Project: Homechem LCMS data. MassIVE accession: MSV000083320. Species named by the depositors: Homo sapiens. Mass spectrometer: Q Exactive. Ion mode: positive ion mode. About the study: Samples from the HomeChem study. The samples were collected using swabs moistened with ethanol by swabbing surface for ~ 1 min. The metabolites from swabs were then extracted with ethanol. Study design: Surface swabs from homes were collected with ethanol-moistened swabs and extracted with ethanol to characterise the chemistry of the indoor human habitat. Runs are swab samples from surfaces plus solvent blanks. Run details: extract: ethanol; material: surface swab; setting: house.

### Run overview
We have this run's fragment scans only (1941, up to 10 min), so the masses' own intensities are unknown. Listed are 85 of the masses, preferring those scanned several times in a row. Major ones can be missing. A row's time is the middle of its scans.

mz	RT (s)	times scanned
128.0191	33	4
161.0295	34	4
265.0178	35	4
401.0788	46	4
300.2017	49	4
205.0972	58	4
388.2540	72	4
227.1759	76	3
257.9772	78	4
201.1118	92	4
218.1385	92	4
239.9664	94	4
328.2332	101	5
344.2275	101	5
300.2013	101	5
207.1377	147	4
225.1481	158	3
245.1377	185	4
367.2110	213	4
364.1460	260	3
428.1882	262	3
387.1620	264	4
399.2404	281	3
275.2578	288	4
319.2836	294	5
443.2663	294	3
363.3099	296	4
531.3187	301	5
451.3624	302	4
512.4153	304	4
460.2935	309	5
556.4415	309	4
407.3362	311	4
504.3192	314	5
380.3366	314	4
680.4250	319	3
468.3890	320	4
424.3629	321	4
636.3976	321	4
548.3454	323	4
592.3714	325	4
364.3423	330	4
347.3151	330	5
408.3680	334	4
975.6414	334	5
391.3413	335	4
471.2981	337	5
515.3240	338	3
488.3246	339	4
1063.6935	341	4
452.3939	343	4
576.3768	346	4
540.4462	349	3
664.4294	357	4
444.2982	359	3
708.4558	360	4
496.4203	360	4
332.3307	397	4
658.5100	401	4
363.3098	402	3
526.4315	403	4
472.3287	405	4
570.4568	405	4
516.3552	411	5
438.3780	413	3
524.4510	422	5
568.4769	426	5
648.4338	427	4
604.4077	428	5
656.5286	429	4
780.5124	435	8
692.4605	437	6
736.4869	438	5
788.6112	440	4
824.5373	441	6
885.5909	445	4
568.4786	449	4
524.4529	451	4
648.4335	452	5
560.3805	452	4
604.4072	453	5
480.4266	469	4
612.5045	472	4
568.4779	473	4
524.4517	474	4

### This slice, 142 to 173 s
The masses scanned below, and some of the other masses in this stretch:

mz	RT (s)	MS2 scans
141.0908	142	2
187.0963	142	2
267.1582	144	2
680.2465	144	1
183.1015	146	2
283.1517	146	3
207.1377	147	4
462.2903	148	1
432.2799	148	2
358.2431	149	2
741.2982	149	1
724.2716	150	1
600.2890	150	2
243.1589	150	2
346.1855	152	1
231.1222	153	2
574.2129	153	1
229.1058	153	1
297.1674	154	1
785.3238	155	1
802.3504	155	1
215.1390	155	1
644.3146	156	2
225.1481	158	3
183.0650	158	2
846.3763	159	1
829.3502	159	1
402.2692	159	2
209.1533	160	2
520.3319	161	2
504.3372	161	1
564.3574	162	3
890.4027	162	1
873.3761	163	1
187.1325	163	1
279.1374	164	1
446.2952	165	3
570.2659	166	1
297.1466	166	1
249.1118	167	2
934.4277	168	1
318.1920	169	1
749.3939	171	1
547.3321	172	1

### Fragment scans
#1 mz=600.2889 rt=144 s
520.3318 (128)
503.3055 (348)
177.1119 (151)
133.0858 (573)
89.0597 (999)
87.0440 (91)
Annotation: Tentatively O=S(=O)(O)OCCOCCOCCOCCOCCOCCOCCOCCOCCOCCOCCO (C22H46O15S, [M+NH4]+).
Fragment ions:
  87.0440: C4H7O2+
  89.0597: C4H9O2+
  177.1119: C8H17O4+
  503.3055: C22H47O12+ (loss of H3NO3S)
Structure candidates for C22H46O15S [M+NH4]+, most likely first:
  O=S(=O)(O)OCCOCCOCCOCCOCCOCCOCCOCCOCCOCCOCCO, p=67%
  not listed, p=33%

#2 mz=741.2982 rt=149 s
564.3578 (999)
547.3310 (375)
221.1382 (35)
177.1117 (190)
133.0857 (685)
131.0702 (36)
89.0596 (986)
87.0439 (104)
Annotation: By mass alone: 89.0596 C4H9O2+, 87.0439 C4H7O2+. Possible markers: 89.0596 (polyethylene glycol unit). Candidate ion formulas, none certain: C38H51ClNaO11+ 0.13. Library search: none.

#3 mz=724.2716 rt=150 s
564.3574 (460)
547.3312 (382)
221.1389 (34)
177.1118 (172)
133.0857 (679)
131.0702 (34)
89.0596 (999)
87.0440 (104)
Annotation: By mass alone: 89.0596 C4H9O2+, 87.0440 C4H7O2+. Possible markers: 89.0596 (polyethylene glycol unit). No formula scored well. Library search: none.

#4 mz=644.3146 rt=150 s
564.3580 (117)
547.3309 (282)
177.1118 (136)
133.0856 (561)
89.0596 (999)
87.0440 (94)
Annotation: Tentatively O=S(=O)(O)OCCOCCOCCOCCOCCOCCOCCOCCOCCOCCOCCOCCO (C24H50O16S, [M+NH4]+).
Fragment ions:
  87.0440: C4H7O2+
  89.0596: C4H9O2+
  177.1118: C8H17O4+
  547.3309: C24H51O13+ (loss of H3NO3S)
Structure candidates for C24H50O16S [M+NH4]+, most likely first:
  O=S(=O)(O)OCCOCCOCCOCCOCCOCCOCCOCCOCCOCCOCCOCCO, p=64%
  not listed, p=36%

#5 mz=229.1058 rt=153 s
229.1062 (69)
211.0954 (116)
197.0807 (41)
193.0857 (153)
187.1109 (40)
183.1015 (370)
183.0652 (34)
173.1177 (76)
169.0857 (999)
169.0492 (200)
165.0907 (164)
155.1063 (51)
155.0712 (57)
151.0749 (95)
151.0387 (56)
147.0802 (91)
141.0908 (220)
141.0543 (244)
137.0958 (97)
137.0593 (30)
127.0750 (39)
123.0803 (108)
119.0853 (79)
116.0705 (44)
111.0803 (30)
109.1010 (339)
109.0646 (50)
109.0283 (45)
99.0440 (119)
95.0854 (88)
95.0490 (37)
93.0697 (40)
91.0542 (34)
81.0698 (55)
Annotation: Ion C11H17O5+, likely [M+H]+ of C11H16O5; structure open.
Fragment ions:
  81.0698: C6H9+
  95.0854: C7H11+
  99.0440: C5H7O2+
  109.0283: C6H5O2+
  109.0646: C7H9O+
  109.1010: C8H13+
  119.0853: C9H11+
  123.0803: C8H11O+
  137.0958: C9H13O+ (loss of C2H4O4)
  141.0543: C7H9O3+ (loss of C4H8O2)
  141.0908: C8H13O2+ (loss of C3H4O3)
  147.0802: C10H11O+
  151.0387: C8H7O3+
  151.0749: C9H11O2+ (loss of C2H6O3)
  155.1063: C9H15O2+ (loss of C2H2O3)
  165.0907: C10H13O2+ (loss of CH2O2 + H2O)
  169.0492: C8H9O4+ (loss of C3H8O)
  169.0857: C9H13O3+ (loss of C2H4O2)
  173.1177: C9H17O3+ (loss of C2O2)
  183.1015: C10H15O3+ (loss of CH2O2)
  193.0857: C11H13O3+ (loss of 2 H2O)
  197.0807: C10H13O4+ (loss of CH4O)
  211.0954: C11H15O4+ (loss of H2O)
  229.1062: C11H17O5+ precursor

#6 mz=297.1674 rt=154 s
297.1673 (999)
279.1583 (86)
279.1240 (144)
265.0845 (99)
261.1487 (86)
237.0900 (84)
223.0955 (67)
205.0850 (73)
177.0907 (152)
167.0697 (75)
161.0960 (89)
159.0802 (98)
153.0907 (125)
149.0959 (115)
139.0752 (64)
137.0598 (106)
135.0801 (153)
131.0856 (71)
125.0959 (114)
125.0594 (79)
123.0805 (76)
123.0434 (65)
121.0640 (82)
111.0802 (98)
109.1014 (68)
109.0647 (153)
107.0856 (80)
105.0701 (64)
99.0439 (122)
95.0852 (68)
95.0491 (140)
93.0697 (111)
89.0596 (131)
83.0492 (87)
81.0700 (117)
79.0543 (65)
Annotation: Ion C14H26NaO5+, likely [M+Na]+ of C14H26O5; structure open. This scan alone may not settle the call.
Fragment ions:
  79.0543: C6H7+
  81.0700: C6H9+
  83.0492: C5H7O+
  89.0596: C4H9O2+
  93.0697: C7H9+
  95.0491: C6H7O+
  95.0852: C7H11+
  99.0439: C5H7O2+
  105.0701: C8H9+
  107.0856: C8H11+
  109.0647: C7H9O+
  109.1014: C8H13+
  111.0802: C7H11O+
  121.0640: C8H9O+
  123.0434: C7H7O2+
  123.0805: C8H11O+
  125.0594: C7H9O2+
  125.0959: C8H13O+
  131.0856: C10H11+
  135.0801: C9H11O+
  137.0598: C8H9O2+
  139.0752: C8H11O2+
  149.0959: C10H13O+
  153.0907: C9H13O2+
  159.0802: C11H11O+
  161.0960: C11H13O+
  177.0907: C11H13O2+
  297.1673: C14H26NaO5+ precursor

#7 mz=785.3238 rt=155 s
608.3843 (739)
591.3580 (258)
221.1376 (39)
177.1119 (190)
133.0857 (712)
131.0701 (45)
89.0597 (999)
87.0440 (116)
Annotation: By mass alone: 89.0597 C4H9O2+, 87.0440 C4H7O2+. Possible markers: 89.0597 (polyethylene glycol unit). No formula scored well. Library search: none.

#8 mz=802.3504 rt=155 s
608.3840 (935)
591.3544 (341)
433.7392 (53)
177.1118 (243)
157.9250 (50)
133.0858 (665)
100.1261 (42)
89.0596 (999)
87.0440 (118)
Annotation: By mass alone: 89.0596 C4H9O2+, 87.0440 C4H7O2+. Possible markers: 89.0596 (polyethylene glycol unit). No formula scored well. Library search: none.

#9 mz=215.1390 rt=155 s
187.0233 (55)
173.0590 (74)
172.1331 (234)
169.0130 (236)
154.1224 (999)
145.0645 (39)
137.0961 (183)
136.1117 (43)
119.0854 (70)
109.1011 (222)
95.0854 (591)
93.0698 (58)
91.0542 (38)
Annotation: Tentatively Dethiobiotin, CC1NC(=O)NC1CCCCCC(=O)O or a related isomer (C10H18N2O3, [M+H]+). This scan alone may not settle the call.
Fragment ions:
  93.0698: C7H9+
  95.0854: C7H11+
  109.1011: C8H13+
  119.0854: C9H11+
  136.1117: C9H14N+ (loss of CH5NO3)
  137.0961: C9H13O+ (loss of CH6N2O2)
  154.1224: C9H16NO+ (loss of CH3NO2)
  172.1331: C9H18NO2+ (loss of HNCO)
Structure candidates for C10H18N2O3 [M+H]+, most likely first:
  Dethiobiotin, CC1NC(=O)NC1CCCCCC(=O)O, p=44%
  2-[1-[(carbamoylamino)methyl]cyclohexyl]acetic acid, NC(=O)NCC1(CC(=O)O)CCCCC1, p=10%
  not listed, p=46%

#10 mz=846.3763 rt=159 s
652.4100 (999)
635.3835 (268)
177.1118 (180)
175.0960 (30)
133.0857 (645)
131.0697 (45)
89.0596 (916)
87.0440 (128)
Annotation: By mass alone: 89.0596 C4H9O2+, 87.0440 C4H7O2+. Possible markers: 89.0596 (polyethylene glycol unit). No formula scored well. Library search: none.

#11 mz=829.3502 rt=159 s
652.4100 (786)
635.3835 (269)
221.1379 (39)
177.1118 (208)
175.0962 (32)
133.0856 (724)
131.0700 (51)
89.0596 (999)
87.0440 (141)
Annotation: By mass alone: 131.0700 C6H11O3+, 89.0596 C4H9O2+, 87.0440 C4H7O2+. Possible markers: 89.0596 (polyethylene glycol unit). No formula scored well. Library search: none.

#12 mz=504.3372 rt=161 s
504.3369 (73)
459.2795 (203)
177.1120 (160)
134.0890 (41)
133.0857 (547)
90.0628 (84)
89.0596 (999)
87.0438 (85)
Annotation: Tentatively CCOCCOCCOCCOCCOCCOCCOCCOCCOCCOCCO (C22H46O11, [M+NH4]+). Likely class: Organooxygen compounds.
Fragment ions:
  87.0438: C4H7O2+
  89.0596: C4H9O2+
  177.1120: C8H17O4+
  459.2795: C20H43O11+ (loss of C2H7N)
  504.3369: C22H50NO11+ precursor
Structure candidates for C22H46O11 [M+NH4]+, most likely first:
  CCOCCOCCOCCOCCOCCOCCOCCOCCOCCOCCO, p=64%
  OCCOCCOCCOCCOCCCCOCCOCCOCCOCCOCCO, p=3%
  not listed, p=33%

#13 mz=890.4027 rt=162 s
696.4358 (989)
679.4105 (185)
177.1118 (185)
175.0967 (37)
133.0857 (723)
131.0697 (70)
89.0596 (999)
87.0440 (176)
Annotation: By mass alone: 131.0697 C6H11O3+, 89.0596 C4H9O2+, 87.0440 C4H7O2+. Possible markers: 89.0596 (polyethylene glycol unit). No formula scored well. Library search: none.

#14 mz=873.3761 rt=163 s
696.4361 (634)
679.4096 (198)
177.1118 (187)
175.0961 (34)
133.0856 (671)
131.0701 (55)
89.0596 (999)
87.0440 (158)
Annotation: By mass alone: 131.0701 C6H11O3+, 89.0596 C4H9O2+, 87.0440 C4H7O2+. Possible markers: 89.0596 (polyethylene glycol unit). No formula scored well. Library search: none.

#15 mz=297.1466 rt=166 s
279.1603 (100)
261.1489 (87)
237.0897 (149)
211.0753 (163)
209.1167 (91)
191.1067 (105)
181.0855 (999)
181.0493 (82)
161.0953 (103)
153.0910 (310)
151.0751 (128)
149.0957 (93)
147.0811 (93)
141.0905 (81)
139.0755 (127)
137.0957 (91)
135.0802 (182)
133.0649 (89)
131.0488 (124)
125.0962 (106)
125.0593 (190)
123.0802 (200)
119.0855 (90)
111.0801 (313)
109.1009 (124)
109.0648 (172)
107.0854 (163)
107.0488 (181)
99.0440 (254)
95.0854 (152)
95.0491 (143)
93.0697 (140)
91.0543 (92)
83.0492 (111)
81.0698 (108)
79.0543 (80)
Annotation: By mass alone: 153.0910 C9H13O2+, 151.0751 C9H11O2+, 149.0957 C10H13O+, 141.0905 C8H13O2+, 139.0755 C8H11O2+, 137.0957 C9H13O+, 135.0802 C9H11O+, 125.0962 C8H13O+, 125.0593 C7H9O2+, 123.0802 C8H11O+, 119.0855 C9H11+, 111.0801 C7H11O+, 109.1009 C8H13+, 109.0648 C7H9O+, 107.0854 C8H11+, 107.0488 C7H7O+, 99.0440 C5H7O2+, 95.0854 C7H11+, 95.0491 C6H7O+, 93.0697 C7H9+, 91.0543 C7H7+, 83.0492 C5H7O+, 81.0698 C6H9+, 79.0543 C6H7+. Candidate ion formulas, none certain: C11H25N2O5S+ 0.50; C12H26O6P+ 0.48. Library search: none.

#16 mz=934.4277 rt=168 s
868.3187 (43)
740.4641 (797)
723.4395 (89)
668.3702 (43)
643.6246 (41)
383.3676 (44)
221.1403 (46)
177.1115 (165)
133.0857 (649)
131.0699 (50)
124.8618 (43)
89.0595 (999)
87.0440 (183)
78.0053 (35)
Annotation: By mass alone: 131.0699 C6H11O3+, 89.0595 C4H9O2+, 87.0440 C4H7O2+. Possible markers: 89.0595 (polyethylene glycol unit). No formula scored well. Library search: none.

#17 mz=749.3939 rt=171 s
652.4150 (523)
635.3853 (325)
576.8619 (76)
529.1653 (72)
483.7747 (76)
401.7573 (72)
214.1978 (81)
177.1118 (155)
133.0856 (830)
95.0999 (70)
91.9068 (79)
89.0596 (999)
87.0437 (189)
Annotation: Best ion formula, uncertain: C28H65N2O18S+. This ion alone may not settle the call.
Fragment ions:
  87.0437: C4H7O2+
  89.0596: C4H9O2+
  177.1118: C8H17O4+

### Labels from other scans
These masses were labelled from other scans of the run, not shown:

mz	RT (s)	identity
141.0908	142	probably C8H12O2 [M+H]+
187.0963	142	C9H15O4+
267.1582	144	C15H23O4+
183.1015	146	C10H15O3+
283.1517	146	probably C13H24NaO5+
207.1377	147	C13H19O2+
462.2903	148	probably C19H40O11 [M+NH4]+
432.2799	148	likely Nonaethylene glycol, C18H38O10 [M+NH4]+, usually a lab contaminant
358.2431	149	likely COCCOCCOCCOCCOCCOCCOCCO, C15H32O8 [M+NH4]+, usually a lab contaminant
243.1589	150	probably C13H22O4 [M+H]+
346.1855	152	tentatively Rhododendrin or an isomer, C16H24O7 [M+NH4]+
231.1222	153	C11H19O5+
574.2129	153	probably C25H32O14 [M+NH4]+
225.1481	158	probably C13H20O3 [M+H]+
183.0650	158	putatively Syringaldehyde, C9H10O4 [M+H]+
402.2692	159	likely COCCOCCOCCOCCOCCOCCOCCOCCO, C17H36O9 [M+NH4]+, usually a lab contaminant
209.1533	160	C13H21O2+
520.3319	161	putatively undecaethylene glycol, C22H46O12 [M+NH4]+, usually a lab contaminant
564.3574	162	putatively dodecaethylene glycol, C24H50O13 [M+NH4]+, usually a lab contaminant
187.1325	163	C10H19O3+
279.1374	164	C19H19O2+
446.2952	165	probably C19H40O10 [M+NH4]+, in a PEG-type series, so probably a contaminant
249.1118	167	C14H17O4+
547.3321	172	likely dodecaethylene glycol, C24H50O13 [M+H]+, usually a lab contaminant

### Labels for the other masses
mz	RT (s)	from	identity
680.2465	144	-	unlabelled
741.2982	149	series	probably an ethoxylated polymer, in a series 44.026 Da apart in neutral mass
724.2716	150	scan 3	unlabelled
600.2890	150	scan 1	tentatively O=S(=O)(O)OCCOCCOCCOCCOCCOCCOCCOCCOCCOCCOCCO, C22H46O15S [M+NH4]+, usually a lab contaminant
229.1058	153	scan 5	probably C11H16O5 [M+H]+
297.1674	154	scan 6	probably C14H26O5 [M+Na]+
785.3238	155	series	probably an ethoxylated polymer, in a series 44.026 Da apart in neutral mass
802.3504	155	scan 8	unlabelled
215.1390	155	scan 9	tentatively Dethiobiotin or an isomer, C10H18N2O3 [M+H]+
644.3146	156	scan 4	tentatively O=S(=O)(O)OCCOCCOCCOCCOCCOCCOCCOCCOCCOCCOCCOCCO, C24H50O16S [M+NH4]+, usually a lab contaminant
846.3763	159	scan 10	unlabelled
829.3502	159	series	probably an ethoxylated polymer, in a series 44.026 Da apart in neutral mass
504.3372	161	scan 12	tentatively CCOCCOCCOCCOCCOCCOCCOCCOCCOCCOCCO, C22H46O11 [M+NH4]+, usually a lab contaminant
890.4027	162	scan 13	unlabelled
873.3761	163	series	probably an ethoxylated polymer, in a series 44.026 Da apart in neutral mass
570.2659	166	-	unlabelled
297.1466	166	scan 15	unlabelled
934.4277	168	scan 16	unlabelled
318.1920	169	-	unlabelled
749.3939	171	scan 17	tentatively C28H65N2O18S+